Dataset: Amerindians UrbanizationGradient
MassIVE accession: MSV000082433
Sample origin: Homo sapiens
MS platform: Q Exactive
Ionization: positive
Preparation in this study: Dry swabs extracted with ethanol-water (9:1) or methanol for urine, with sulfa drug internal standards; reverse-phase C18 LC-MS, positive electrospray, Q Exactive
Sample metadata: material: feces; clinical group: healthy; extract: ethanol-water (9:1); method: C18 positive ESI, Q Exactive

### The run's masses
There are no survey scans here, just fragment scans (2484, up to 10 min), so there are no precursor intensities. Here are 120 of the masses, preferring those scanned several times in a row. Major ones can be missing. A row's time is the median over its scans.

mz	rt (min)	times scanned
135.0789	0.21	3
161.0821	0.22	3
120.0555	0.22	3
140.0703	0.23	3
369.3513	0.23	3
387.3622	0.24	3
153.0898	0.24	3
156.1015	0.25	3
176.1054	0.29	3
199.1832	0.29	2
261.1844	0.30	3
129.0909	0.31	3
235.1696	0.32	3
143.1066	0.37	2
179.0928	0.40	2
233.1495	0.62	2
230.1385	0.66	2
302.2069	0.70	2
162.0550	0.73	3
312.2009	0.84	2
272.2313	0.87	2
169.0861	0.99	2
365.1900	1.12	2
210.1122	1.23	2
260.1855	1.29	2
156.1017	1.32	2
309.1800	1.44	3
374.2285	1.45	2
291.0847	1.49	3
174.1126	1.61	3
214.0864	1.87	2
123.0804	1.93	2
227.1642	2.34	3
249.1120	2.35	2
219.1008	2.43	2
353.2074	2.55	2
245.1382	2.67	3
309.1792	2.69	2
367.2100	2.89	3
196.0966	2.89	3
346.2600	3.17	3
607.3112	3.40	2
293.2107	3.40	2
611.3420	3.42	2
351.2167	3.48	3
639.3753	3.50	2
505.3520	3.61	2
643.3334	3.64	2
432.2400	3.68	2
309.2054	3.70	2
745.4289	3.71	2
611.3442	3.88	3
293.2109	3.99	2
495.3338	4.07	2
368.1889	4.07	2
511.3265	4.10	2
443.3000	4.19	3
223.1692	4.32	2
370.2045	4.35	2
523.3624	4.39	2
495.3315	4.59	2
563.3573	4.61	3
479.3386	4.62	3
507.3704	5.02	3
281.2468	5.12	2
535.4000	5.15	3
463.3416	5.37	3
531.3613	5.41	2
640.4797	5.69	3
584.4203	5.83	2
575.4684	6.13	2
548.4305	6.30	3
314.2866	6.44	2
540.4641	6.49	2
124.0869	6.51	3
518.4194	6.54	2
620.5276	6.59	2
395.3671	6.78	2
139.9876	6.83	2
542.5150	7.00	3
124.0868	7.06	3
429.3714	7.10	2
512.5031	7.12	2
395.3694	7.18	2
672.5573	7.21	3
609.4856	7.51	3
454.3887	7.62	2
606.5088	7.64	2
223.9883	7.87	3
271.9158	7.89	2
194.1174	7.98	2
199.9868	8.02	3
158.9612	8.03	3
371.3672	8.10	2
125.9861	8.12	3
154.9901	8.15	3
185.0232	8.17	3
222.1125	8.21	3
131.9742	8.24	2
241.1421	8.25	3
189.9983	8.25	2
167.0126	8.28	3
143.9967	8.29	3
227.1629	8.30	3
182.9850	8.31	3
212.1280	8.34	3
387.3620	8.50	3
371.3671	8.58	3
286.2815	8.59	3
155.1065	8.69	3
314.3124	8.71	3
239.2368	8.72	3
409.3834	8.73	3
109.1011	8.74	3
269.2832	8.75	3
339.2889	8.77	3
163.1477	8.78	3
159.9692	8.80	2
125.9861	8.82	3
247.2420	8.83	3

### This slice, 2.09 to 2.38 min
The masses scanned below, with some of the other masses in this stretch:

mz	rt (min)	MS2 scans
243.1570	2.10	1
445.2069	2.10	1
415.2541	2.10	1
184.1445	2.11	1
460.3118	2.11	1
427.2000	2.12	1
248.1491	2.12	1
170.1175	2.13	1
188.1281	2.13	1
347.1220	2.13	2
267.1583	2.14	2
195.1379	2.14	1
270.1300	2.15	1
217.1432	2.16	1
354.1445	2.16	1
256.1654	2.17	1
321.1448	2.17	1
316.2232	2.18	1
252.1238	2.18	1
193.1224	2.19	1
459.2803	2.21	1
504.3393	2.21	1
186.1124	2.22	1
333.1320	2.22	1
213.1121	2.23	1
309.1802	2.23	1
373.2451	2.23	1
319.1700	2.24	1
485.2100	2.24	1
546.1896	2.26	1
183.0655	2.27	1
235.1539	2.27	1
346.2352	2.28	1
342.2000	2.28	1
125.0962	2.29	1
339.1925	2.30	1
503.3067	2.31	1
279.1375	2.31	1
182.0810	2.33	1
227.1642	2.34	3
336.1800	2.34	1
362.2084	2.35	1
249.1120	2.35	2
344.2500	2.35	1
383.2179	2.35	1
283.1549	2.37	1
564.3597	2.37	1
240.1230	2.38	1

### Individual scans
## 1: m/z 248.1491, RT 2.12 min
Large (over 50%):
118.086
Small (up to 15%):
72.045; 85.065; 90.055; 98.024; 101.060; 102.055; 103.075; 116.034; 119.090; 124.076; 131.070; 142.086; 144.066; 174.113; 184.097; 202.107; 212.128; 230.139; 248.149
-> [M+H]+ of C11H21NO5, probably CCOC(=O)CCNC(=O)C(O)C(C)(C)CO. Likely class: Carboxylic acids and derivatives.
Structure candidates for C11H21NO5 [M+H]+, most likely first:
CCOC(=O)CCNC(=O)C(O)C(C)(C)CO (74%)
not listed (26%)
Fragment ions:
72.045 C3H6NO+
102.055 C4H8NO2+
116.034 C4H6NO3+
118.086 C5H12NO2+ (*NCCC(=O)OCC)
124.076 C7H10NO+
184.097 C9H14NO3+
202.107 C9H16NO4+ loss of C2H6O
230.139 C11H20NO4+ loss of H2O
248.149 C11H22NO5+ (precursor)

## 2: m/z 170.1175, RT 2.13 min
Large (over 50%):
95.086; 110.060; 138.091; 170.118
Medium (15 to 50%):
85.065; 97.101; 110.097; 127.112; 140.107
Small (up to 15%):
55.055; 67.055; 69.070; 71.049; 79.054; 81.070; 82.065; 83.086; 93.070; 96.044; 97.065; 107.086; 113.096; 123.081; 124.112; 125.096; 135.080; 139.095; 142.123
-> The ion is C9H16NO2+.
Fragment ions:
55.055 C4H7+
67.055 C5H7+
69.070 C5H9+
71.049 C4H7O+ loss of C5H9NO
79.054 C6H7+ loss of C3H9NO2
81.070 C6H9+ loss of C3H7NO2
82.065 C5H8N+ loss of C4H8O2
83.086 C6H11+ loss of C3H5NO2
85.065 C5H9O+ loss of C4H7NO
93.070 C7H9+ loss of C2H7NO2
95.086 C7H11+ loss of C2H5NO2
96.044 C5H6NO+ loss of C4H10O
97.065 C6H9O+ loss of C3H7NO
97.101 C7H13+ loss of C2H3NO2
107.086 C8H11+ loss of CH5NO2
110.060 C6H8NO+ loss of C3H8O
110.097 C7H12N+ loss of C2H4O2
113.096 C7H13O+ loss of C2H3NO
123.081 C8H11O+ loss of CH5NO
124.112 C8H14N+ loss of CH2O2
125.096 C8H13O+ loss of CH3NO
127.112 C8H15O+ loss of HNCO
135.080 C9H11O+ loss of H2O + NH3
138.091 C8H12NO+ loss of CH4O
140.107 C8H14NO+ loss of CH2O
142.123 C8H16NO+ loss of CO
170.118 C9H16NO2+ (precursor)

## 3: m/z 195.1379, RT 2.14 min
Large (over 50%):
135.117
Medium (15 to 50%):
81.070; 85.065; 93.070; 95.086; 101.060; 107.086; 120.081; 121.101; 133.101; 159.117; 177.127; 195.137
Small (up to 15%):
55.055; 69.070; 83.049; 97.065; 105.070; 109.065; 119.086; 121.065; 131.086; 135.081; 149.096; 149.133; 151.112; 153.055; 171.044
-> The ion is best explained as C12H19O2+.
Fragment ions:
55.055 C4H7+
69.070 C5H9+
81.070 C6H9+
83.049 C5H7O+
85.065 C5H9O+
93.070 C7H9+
95.086 C7H11+
97.065 C6H9O+ loss of C6H10O
101.060 C5H9O2+ loss of C7H10
105.070 C8H9+ loss of C4H10O2
107.086 C8H11+ loss of C4H8O2
109.065 C7H9O+ loss of C5H10O
119.086 C9H11+ loss of C3H8O2
121.065 C8H9O+ loss of C4H10O
131.086 C10H11+
135.081 C9H11O+ loss of C3H8O
149.096 C10H13O+ loss of C2H6O
149.133 C11H17+ loss of CH2O2
151.112 C10H15O+ loss of C2H4O
159.117 C12H15+ loss of 2 H2O
177.127 C12H17O+ loss of H2O
195.137 C12H19O2+ (precursor)

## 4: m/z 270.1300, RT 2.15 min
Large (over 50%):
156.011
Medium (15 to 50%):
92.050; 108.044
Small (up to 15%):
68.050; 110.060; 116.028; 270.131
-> Elutes with scan 1, and together they fit one molecule, C11H21NO5, as [M+H]+ there and [M+Na]+ here. The ion is then C11H21NNaO5+.

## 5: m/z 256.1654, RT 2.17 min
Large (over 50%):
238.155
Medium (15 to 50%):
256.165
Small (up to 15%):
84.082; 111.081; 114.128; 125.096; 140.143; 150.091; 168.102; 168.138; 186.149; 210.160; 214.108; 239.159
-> C12H22N3O3+; most likely C12H21N3O3 as [M+H]+. No structure assigned. Likely class: Carboxylic acids and derivatives.
Fragment ions:
111.081 C7H11O+
150.091 C9H12NO+
168.138 C10H18NO+ loss of C2H4N2O2
186.149 C10H20NO2+ loss of C2H2N2O
210.160 C11H20N3O+ loss of CH2O2
238.155 C12H20N3O2+ loss of H2O
256.165 C12H22N3O3+ (precursor)

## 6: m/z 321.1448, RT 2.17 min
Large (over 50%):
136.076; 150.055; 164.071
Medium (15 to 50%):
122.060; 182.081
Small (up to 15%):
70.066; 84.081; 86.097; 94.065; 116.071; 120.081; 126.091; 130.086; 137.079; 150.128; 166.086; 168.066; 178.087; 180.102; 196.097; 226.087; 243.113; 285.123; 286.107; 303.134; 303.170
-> Tentative composition C16H21N2O5+. This spectrum alone may not be enough to confirm it.
Fragment ions:
84.081 C5H10N+
86.097 C5H12N+
94.065 C6H8N+
116.071 C5H10NO2+
122.060 C7H8NO+
130.086 C6H12NO2+
136.076 C8H10NO+
150.055 C8H8NO2+
164.071 C9H10NO2+
168.066 C8H10NO3+
178.087 C10H12NO2+
180.102 C10H14NO2+
182.081 C9H12NO3+
243.113 C14H15N2O2+ loss of C2H6O3
286.107 C16H16NO4+ loss of H2O + NH3

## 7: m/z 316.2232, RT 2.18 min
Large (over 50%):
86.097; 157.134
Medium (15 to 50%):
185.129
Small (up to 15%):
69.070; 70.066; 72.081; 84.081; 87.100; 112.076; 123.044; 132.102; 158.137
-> C15H30N3O4+; most likely C15H29N3O4 as [M+H]+. No structure assigned.
Structure candidates for C15H29N3O4 [M+H]+, most likely first:
Ala-Ile-Ile, CCC(C)C(NC(=O)C(NC(=O)C(C)N)C(C)CC)C(=O)O (8%)
Ala-Ile-Leu, CCC(C)C(NC(=O)C(C)N)C(=O)NC(CC(C)C)C(=O)O (6%)
Ala-Leu-Ile, CCC(C)C(NC(=O)C(CC(C)C)NC(=O)C(C)N)C(=O)O (5%)
Ala-Leu-Leu, CC(C)CC(NC(=O)C(CC(C)C)NC(=O)C(C)N)C(=O)O (3%)
not listed (78%)
Fragment ions:
84.081 C5H10N+
86.097 C5H12N+
132.102 C6H14NO2+
157.134 C8H17N2O+
185.129 C9H17N2O2+

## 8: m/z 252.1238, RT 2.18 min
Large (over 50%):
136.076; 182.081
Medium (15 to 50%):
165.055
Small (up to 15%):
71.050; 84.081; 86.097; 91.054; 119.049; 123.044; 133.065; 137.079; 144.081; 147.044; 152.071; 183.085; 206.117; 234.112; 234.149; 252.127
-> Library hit: Tyr-C4:0; C13H17NO4; [M+H]+; CCCC(=O)NC(Cc1ccc(O)cc1)C(=O)O.
Fragment ions:
71.050 C4H7O+ (*C(=O)CCC)
91.054 C7H7+ benzyl/tropylium
119.049 C8H7O+
123.044 C7H7O2+
136.076 C8H10NO+ tyrosine immonium
147.044 C9H7O2+
165.055 C9H9O3+ (*C(Cc1ccc(O)cc1)C(=O)O)
182.081 C9H12NO3+ (*NC(Cc1ccc(O)cc1)C(=O)O)
206.117 C12H16NO2+ loss of CH2O2

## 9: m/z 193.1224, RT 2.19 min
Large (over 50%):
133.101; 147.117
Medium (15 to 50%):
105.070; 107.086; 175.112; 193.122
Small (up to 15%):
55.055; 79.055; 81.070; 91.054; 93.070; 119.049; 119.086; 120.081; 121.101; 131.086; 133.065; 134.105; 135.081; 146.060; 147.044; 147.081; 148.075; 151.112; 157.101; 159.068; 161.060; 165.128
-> Formula only (level 4): ion C12H17O2+; adduct uncertain.
Fragment ions:
91.054 C7H7+
93.070 C7H9+
105.070 C8H9+ loss of C4H8O2
107.086 C8H11+ loss of C4H6O2
119.049 C8H7O+ loss of C4H10O
119.086 C9H11+ loss of C3H6O2
131.086 C10H11+ loss of C2H6O2
133.065 C9H9O+ loss of C3H8O
135.081 C9H11O+ loss of C3H6O
147.081 C10H11O+ loss of C2H6O
147.117 C11H15+ loss of CH2O2
151.112 C10H15O+ loss of C2H2O
157.101 C12H13+ loss of 2 H2O
165.128 C11H17O+ loss of CO
175.112 C12H15O+ loss of H2O
193.122 C12H17O2+ (precursor)

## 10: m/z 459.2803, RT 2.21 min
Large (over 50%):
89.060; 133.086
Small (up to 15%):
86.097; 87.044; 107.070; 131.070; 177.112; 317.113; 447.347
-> C20H42O11, seen as [M+H]+; assigned to decaethylene glycol, OCCOCCOCCOCCOCCOCCOCCOCCOCCOCCO. Likely class: Organooxygen compounds.
Structure candidates for C20H42O11 [M+H]+, most likely first:
decaethylene glycol, OCCOCCOCCOCCOCCOCCOCCOCCOCCOCCO (91%)
not listed (9%)
Fragment ions:
87.044 C4H7O2+
89.060 C4H9O2+ (*CCOCCO)
177.112 C8H17O4+ (*CCOCCOCCOCCO)

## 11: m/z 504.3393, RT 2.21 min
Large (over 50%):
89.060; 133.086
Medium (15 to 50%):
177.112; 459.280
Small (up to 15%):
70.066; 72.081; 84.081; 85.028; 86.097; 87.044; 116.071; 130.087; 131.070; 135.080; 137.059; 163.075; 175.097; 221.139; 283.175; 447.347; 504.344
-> [M+NH4]+ of C22H46O11; best candidate, uncertain: CCOCCOCCOCCOCCOCCOCCOCCOCCOCCOCCO. Likely class: Organooxygen compounds.
Structure candidates for C22H46O11 [M+NH4]+, most likely first:
CCOCCOCCOCCOCCOCCOCCOCCOCCOCCOCCO (62%)
OCCOCCOCCOCCOCCCCOCCOCCOCCOCCOCCO (3%)
not listed (35%)
Fragment ions:
87.044 C4H7O2+
89.060 C4H9O2+
177.112 C8H17O4+
459.280 C20H43O11+ loss of C2H7N

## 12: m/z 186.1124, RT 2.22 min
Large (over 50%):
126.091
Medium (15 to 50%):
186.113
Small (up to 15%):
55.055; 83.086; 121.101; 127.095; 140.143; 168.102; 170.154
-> The ion is C9H16NO3+.
Fragment ions:
55.055 C4H7+
83.086 C6H11+
126.091 C7H12NO+ loss of C2H4O2
186.113 C9H16NO3+ (precursor)

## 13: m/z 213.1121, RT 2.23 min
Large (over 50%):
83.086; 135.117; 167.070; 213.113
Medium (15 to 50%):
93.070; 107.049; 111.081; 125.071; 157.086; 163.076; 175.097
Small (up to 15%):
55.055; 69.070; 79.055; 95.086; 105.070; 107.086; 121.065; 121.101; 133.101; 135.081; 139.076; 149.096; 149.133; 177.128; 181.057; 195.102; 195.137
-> The ion is C11H17O4+.
Fragment ions:
55.055 C4H7+
69.070 C5H9+
79.055 C6H7+
83.086 C6H11+
93.070 C7H9+
95.086 C7H11+
105.070 C8H9+
107.049 C7H7O+
107.086 C8H11+
111.081 C7H11O+
121.065 C8H9O+ loss of C3H8O3
135.081 C9H11O+ loss of C2H6O3
139.076 C8H11O2+ loss of C3H6O2
149.096 C10H13O+ loss of CH2O2 + H2O
157.086 C8H13O3+ loss of C3H4O
163.076 C10H11O2+
167.070 C9H11O3+ loss of C2H6O
175.097 C8H15O4+ loss of C3H2
195.102 C11H15O3+ loss of H2O
213.113 C11H17O4+ (precursor)

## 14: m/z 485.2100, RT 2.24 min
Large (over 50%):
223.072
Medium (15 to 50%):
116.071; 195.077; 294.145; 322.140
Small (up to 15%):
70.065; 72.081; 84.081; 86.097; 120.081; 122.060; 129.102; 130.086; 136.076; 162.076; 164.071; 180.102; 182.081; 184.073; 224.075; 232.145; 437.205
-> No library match. Ranked ion formulas (unconfirmed): C26H33N2O5S+ 0.11. Fragments with one fitting formula: 116.071 C5H10NO2+, 86.097 C5H12N+, 84.081 C5H10N+, 72.081 C4H10N+, 70.065 C4H8N+.

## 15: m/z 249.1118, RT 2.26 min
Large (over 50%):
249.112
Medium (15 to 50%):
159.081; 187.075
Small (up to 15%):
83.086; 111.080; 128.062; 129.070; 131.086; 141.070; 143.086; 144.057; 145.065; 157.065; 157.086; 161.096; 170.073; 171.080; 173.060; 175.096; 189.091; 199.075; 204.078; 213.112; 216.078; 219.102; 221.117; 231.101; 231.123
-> The ion is C14H17O4+.
Fragment ions:
83.086 C6H11+
111.080 C7H11O+
129.070 C10H9+
131.086 C10H11+
141.070 C11H9+
143.086 C11H11+
145.065 C10H9O+
157.065 C11H9O+ loss of C3H8O3
157.086 C8H13O3+ loss of C6H4O
159.081 C11H11O+ loss of C3H6O3
161.096 C11H13O+ loss of C3H4O3
170.073 C12H10O+•
171.080 C12H11O+ loss of C2H6O3
173.060 C11H9O2+ loss of C3H8O2
187.075 C12H11O2+ loss of C2H6O2
189.091 C12H13O2+ loss of C2H4O2
199.075 C13H11O2+
204.078 C12H12O3+•
216.078 C13H12O3+•
219.102 C13H15O3+ loss of CH2O
221.117 C13H17O3+ loss of CO
231.101 C14H15O3+ loss of H2O
249.112 C14H17O4+ (precursor)

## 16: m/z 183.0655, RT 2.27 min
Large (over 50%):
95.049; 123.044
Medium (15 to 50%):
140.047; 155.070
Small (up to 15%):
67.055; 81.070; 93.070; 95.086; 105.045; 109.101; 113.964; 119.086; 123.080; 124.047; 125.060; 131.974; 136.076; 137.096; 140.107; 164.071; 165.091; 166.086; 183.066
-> C9H11O4+; most likely C9H10O4 as [M+H]+. No structure assigned.
Structure candidates for C9H10O4 [M+H]+, most likely first:
Syringaldehyde, COc1cc(C=O)cc(OC)c1O (29%)
5-hydroxy-2,4-dimethoxybenzaldehyde, COc1cc(OC)c(C=O)cc1O (3%)
4-hydroxy-2,5-dimethoxybenzaldehyde, COc1cc(C=O)c(OC)cc1O (3%)
not listed (65%)
Fragment ions:
95.049 C6H7O+ loss of C3H4O3
123.044 C7H7O2+ loss of C2H4O2
125.060 C7H9O2+ loss of C2H2O2
140.047 C7H8O3+•
155.070 C8H11O3+ loss of CO
183.066 C9H11O4+ (precursor)

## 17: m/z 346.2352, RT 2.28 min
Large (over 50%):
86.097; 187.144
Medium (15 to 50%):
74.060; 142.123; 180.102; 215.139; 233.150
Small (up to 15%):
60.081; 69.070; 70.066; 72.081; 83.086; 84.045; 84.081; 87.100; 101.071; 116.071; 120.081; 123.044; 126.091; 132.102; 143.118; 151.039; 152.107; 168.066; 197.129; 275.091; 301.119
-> C16H32N3O5+; most likely C16H31N3O5 as [M+H]+. No structure assigned. Likely class: Polypeptides.
Structure candidates for C16H31N3O5 [M+H]+, most likely first:
Thr-Ile-Ile, CCC(C)C(NC(=O)C(NC(=O)C(N)C(C)O)C(C)CC)C(=O)O (13%)
Thr-Ile-Leu, CCC(C)C(NC(=O)C(N)C(C)O)C(=O)NC(CC(C)C)C(=O)O (7%)
Thr-Leu-Ile, CCC(C)C(NC(=O)C(CC(C)C)NC(=O)C(N)C(C)O)C(=O)O (5%)
not listed (75%)
Fragment ions:
60.081 C3H10N+
70.066 C4H8N+
72.081 C4H10N+
74.060 C3H8NO+
84.045 C4H6NO+
84.081 C5H10N+
86.097 C5H12N+
101.071 C4H9N2O+
116.071 C5H10NO2+
120.081 C8H10N+
123.044 C7H7O2+
126.091 C7H12NO+
132.102 C6H14NO2+
142.123 C8H16NO+
143.118 C7H15N2O+
151.039 C8H7O3+
168.066 C8H10NO3+
180.102 C10H14NO2+
187.144 C9H19N2O2+
197.129 C10H17N2O2+
215.139 C10H19N2O3+
233.150 C10H21N2O4+

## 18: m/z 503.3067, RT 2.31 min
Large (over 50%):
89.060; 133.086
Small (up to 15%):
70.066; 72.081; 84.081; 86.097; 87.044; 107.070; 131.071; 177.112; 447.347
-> C22H46O12, seen as [M+H]+. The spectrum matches undecaethylene glycol, O(CCOCCO)CCOCCOCCOCCOCCOCCOCCOCCOCCO (MSI level 2). No standard was run, so an isomer is possible. Compound class: Organic oxygen compounds > Organooxygen compounds.
Fragment ions:
87.044 C4H7O2+
89.060 C4H9O2+ (*CCOCCO)
107.070 C4H11O3+ (*OCCOCCO)
131.071 C6H11O3+
177.112 C8H17O4+ (*CCOCCOCCOCCO)

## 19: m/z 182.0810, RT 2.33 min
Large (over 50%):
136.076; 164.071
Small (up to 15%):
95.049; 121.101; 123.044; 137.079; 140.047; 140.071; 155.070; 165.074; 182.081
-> The ion is C9H12NO3+.
Fragment ions:
95.049 C6H7O+ loss of C3H5NO2
123.044 C7H7O2+ loss of C2H5NO
136.076 C8H10NO+ loss of CH2O2
164.071 C9H10NO2+ loss of H2O
182.081 C9H12NO3+ (precursor)

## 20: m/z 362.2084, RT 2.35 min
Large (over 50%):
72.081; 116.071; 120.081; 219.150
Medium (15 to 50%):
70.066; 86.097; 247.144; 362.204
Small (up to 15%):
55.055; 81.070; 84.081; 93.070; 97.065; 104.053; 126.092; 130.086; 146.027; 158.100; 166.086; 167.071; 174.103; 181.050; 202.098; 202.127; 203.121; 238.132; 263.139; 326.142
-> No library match. Ranked ion formulas (unconfirmed): C17H33NO5P+ 0.46. Fragments with one fitting formula: 120.081 C8H10N+, 116.071 C5H10NO2+, 86.097 C5H12N+, 84.081 C5H10N+, 81.070 C6H9+, 72.081 C4H10N+, 70.066 C4H8N+, 55.055 C4H7+.

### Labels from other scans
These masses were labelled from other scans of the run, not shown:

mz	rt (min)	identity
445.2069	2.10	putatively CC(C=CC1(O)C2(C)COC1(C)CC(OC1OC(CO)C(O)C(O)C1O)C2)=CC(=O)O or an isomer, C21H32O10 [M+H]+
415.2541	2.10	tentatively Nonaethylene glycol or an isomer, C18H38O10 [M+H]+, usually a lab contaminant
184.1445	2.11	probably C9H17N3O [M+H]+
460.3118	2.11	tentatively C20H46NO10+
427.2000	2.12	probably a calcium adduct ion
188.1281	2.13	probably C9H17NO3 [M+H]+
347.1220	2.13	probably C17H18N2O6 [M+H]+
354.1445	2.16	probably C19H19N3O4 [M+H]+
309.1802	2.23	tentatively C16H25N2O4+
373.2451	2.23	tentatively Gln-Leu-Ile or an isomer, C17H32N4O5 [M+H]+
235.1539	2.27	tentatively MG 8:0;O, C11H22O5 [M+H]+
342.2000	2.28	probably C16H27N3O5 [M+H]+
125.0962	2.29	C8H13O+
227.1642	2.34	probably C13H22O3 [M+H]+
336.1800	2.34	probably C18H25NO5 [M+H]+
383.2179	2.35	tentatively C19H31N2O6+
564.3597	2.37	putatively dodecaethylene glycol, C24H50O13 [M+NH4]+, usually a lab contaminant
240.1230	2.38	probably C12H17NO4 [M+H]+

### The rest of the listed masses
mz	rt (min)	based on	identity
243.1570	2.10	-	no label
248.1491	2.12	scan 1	likely CCOC(=O)CCNC(=O)C(O)C(C)(C)CO, C11H21NO5 [M+H]+
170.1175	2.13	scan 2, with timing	probably [M+H-H2O]+ of the molecule that gives 188.1281 (C9H17NO3)
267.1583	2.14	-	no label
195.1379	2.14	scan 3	C12H19O2+
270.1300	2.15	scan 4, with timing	probably [M+Na]+ of the molecule that gives 248.1491 (likely CCOC(=O)CCNC(=O)C(O)C(C)(C)CO)
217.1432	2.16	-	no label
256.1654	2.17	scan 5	probably C12H21N3O3 [M+H]+
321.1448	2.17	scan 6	tentatively C16H21N2O5+
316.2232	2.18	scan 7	probably C15H29N3O4 [M+H]+
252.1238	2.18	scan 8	putatively Tyr-C4:0, C13H17NO4 [M+H]+
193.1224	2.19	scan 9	C12H17O2+
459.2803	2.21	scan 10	decaethylene glycol, C20H42O11 [M+H]+, usually a lab contaminant
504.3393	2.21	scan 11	tentatively CCOCCOCCOCCOCCOCCOCCOCCOCCOCCOCCO, C22H46O11 [M+NH4]+, usually a lab contaminant
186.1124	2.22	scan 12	C9H16NO3+
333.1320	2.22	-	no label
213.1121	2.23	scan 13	C11H17O4+
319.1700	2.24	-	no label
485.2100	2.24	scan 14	no label
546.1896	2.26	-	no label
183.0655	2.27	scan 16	probably C9H10O4 [M+H]+
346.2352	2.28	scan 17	probably C16H31N3O5 [M+H]+
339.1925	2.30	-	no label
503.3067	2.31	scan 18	putatively undecaethylene glycol, C22H46O12 [M+H]+, usually a lab contaminant
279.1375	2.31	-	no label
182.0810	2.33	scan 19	C9H12NO3+
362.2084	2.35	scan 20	no label
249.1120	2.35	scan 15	C14H17O4+
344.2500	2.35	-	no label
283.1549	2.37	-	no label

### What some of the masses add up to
- At 2.12 min, 2 masses probably come from one molecule, likely CCOC(=O)CCNC(=O)C(O)C(C)(C)CO (C11H21NO5): 248.1491 [M+H]+ and 270.1300 [M+Na]+.
- At 2.13 min, 2 masses probably come from one molecule, C9H17NO3: 188.1281 [M+H]+ and 170.1175 [M+H-H2O]+.